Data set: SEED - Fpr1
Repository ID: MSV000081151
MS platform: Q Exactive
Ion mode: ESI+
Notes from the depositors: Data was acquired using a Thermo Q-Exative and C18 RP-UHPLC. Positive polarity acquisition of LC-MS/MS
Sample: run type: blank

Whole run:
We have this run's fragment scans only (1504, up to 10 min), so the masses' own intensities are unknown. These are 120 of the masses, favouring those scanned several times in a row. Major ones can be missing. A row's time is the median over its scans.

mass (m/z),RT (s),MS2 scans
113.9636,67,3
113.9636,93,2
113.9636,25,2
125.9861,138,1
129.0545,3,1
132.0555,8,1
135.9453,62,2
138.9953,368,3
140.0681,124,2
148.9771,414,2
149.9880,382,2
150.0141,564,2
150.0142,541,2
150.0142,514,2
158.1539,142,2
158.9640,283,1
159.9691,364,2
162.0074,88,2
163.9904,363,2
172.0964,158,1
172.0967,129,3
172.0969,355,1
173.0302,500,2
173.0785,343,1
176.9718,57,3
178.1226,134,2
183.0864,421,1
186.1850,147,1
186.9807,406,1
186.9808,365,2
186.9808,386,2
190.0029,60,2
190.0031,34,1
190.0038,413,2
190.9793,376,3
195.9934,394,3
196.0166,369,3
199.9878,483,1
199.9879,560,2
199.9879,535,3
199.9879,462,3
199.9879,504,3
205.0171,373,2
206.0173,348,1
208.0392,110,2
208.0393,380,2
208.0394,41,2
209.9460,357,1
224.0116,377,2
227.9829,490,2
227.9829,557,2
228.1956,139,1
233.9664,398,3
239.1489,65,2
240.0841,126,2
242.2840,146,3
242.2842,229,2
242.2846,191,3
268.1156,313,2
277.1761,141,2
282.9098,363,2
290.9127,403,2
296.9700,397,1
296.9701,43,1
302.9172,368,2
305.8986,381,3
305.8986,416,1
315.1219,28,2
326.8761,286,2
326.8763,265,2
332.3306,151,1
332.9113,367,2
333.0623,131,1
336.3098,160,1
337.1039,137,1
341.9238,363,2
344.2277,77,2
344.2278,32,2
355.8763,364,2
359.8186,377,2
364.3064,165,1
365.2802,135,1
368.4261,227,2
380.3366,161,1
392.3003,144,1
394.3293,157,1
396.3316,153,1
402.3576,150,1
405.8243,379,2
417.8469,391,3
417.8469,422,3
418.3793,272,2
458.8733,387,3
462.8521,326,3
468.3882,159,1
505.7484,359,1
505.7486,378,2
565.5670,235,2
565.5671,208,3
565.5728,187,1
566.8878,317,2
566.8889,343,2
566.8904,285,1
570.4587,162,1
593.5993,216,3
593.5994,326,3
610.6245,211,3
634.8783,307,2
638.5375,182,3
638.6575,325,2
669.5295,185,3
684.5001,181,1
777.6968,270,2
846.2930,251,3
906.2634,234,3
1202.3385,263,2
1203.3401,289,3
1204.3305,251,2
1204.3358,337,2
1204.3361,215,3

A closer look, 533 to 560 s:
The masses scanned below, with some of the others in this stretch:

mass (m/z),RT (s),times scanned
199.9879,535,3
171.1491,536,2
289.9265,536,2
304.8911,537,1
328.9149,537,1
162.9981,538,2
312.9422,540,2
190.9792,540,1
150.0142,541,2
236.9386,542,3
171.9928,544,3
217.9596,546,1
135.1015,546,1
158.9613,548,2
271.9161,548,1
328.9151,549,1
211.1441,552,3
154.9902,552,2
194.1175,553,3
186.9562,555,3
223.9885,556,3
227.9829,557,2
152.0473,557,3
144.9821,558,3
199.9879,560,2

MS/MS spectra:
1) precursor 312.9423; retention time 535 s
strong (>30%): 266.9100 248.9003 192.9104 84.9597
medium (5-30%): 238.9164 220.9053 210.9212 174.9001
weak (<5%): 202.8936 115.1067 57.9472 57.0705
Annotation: Reads as inorganic or metal-containing ion.

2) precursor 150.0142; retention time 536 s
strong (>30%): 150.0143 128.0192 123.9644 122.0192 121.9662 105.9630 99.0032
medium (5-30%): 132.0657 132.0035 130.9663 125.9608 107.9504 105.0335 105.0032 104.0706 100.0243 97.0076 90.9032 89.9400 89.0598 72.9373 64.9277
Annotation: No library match. No confident formula. Losses from the precursor: H2O to 132.0035, CO to 122.0192.

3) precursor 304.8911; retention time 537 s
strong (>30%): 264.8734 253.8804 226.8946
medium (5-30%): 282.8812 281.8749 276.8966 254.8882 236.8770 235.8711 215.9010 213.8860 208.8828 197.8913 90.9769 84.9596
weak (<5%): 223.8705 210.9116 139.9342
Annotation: Reads as inorganic or metal-containing ion.

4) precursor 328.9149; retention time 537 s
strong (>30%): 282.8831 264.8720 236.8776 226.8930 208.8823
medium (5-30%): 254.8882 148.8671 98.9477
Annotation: Reads as inorganic or metal-containing ion.

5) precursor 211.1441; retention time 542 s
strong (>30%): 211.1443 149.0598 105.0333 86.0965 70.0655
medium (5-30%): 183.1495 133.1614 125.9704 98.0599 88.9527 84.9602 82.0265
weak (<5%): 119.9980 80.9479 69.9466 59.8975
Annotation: Ion formula C11H19N2O2+; adduct and structure open. Class: Carboxylic acids and derivatives.
Peak formulas, by exact mass: 70.0655 = C4H8N+; 86.0965 = C5H12N+; 98.0599 = C5H8NO+; 105.0333 = C7H5O+; 183.1495 = C10H19N2O+ (loss of CO); 211.1443 = precursor

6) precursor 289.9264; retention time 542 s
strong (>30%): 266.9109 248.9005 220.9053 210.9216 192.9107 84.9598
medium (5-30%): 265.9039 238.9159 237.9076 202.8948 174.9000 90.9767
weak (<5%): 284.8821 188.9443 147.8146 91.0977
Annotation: Reads as inorganic or metal-containing ion.

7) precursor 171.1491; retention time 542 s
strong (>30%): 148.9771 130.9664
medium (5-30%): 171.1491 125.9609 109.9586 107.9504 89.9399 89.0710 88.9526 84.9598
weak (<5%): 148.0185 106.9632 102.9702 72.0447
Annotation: Best ion formula, uncertain: C9H19N2O+. Some main peaks are unassigned, so the spectrum may be mixed.

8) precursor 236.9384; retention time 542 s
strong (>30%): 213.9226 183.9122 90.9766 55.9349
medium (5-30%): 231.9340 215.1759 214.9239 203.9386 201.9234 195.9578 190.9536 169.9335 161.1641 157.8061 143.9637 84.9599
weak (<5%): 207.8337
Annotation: Reads as inorganic or metal-containing ion.

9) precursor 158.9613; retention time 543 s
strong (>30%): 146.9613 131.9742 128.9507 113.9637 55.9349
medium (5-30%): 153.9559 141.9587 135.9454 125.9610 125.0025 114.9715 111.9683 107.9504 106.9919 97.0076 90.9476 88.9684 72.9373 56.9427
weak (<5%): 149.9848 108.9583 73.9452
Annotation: Reads as salt cluster ion.

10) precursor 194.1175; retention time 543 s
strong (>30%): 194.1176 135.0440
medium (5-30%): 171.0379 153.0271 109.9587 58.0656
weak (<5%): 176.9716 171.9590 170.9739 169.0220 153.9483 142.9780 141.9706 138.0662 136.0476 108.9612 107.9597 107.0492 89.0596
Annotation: Best ion formula, uncertain: C11H16NO2+.
Peak formulas, by exact mass: 58.0656 = C3H8N+; 107.0492 = C7H7O+ (loss of C4H9NO); 135.0440 = C8H7O2+ (loss of C3H9N); 194.1176 = precursor
Chance of each structure for C11H16NO2 [M]+: (4-carboxyphenyl)methyl-trimethylazanium, C[N+](C)(C)Cc1ccc(C(=O)O)cc1, p=0.26; (3-carboxyphenyl)methyl-trimethylazanium, C[N+](C)(C)Cc1cccc(C(=O)O)c1, p=0.03; none of these, p=0.71

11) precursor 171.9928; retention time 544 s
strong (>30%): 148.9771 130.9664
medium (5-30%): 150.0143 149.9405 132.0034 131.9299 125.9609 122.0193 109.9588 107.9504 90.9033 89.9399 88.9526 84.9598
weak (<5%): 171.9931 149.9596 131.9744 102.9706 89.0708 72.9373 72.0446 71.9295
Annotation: Reads as inorganic or metal-containing ion. This scan alone may not settle the call.

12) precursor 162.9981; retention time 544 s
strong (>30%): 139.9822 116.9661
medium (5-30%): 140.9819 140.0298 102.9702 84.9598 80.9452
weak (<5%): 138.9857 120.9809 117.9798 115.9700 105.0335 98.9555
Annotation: Reads as inorganic or metal-containing ion. This scan alone may not settle the call.

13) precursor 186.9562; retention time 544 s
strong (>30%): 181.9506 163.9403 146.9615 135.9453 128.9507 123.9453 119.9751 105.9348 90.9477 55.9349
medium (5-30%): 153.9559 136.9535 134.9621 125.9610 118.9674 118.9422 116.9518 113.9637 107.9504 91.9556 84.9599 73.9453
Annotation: Reads as inorganic or metal-containing ion.

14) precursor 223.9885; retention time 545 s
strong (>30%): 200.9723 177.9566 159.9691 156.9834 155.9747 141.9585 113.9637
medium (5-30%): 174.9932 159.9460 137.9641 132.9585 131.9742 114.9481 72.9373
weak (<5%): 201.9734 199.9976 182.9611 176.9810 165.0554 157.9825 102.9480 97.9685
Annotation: Reads as inorganic or metal-containing ion.

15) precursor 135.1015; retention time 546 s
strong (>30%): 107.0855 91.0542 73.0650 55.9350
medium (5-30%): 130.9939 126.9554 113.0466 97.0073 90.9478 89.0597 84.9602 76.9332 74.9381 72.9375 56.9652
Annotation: C6H15O3+; most likely C6H14O3 as [M+H]+. No structure assigned.

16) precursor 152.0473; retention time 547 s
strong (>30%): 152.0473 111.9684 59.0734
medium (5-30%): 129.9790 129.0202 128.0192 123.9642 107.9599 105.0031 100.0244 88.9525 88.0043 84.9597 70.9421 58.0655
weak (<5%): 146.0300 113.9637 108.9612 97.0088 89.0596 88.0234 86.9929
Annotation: Best ion formula, uncertain: C6H11KNO+. This ion alone may not settle the call.

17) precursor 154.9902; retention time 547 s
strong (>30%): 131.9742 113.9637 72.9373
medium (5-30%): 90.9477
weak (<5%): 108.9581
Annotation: Reads as inorganic or metal-containing ion.

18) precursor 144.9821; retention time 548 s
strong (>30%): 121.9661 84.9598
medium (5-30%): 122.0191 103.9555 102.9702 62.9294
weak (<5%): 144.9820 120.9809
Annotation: Reads as inorganic or metal-containing ion.

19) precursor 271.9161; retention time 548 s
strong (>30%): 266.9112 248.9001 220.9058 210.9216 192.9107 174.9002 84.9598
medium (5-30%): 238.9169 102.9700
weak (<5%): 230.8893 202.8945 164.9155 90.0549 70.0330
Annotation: Reads as inorganic or metal-containing ion.

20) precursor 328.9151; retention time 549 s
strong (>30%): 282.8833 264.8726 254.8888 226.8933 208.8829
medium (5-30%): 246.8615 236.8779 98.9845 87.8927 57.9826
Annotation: Reads as inorganic or metal-containing ion.

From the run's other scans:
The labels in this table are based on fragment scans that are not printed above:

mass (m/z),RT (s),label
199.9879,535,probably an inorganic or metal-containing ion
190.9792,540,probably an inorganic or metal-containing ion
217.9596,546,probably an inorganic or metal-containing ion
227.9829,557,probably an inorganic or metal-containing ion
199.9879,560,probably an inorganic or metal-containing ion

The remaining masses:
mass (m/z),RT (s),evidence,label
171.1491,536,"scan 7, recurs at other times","tentatively C9H19N2O+ (the spectrum may be mixed) (perhaps background, or a peak's tail)"
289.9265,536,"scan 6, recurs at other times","probably an inorganic or metal-containing ion (perhaps background, or a peak's tail)"
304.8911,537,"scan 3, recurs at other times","probably an inorganic or metal-containing ion (perhaps background, or a peak's tail)"
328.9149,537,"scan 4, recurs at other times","probably an inorganic or metal-containing ion (perhaps background, or a peak's tail)"
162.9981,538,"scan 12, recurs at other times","probably an inorganic or metal-containing ion (perhaps background, or a peak's tail)"
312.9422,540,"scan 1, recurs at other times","probably an inorganic or metal-containing ion (perhaps background, or a peak's tail)"
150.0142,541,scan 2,unknown
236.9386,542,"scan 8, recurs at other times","probably an inorganic or metal-containing ion (perhaps background, or a peak's tail)"
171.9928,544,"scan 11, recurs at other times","probably an inorganic or metal-containing ion (perhaps background, or a peak's tail)"
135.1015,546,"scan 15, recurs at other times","probably C6H14O3 [M+H]+ (perhaps background, or a peak's tail)"
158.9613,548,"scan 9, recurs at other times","probably a salt cluster ion (perhaps background, or a peak's tail)"
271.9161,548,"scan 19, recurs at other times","probably an inorganic or metal-containing ion (perhaps background, or a peak's tail)"
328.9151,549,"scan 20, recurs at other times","probably an inorganic or metal-containing ion (perhaps background, or a peak's tail)"
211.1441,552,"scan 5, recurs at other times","C11H19N2O2+ (perhaps background, or a peak's tail)"
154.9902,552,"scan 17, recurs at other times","probably an inorganic or metal-containing ion (perhaps background, or a peak's tail)"
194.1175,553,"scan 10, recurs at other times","tentatively C11H16NO2+ (perhaps background, or a peak's tail)"
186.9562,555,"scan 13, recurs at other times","probably an inorganic or metal-containing ion (perhaps background, or a peak's tail)"
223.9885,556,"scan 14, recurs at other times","probably an inorganic or metal-containing ion (perhaps background, or a peak's tail)"
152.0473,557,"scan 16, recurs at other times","tentatively C6H11KNO+ (perhaps background, or a peak's tail)"
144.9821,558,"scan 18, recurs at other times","probably an inorganic or metal-containing ion (perhaps background, or a peak's tail)"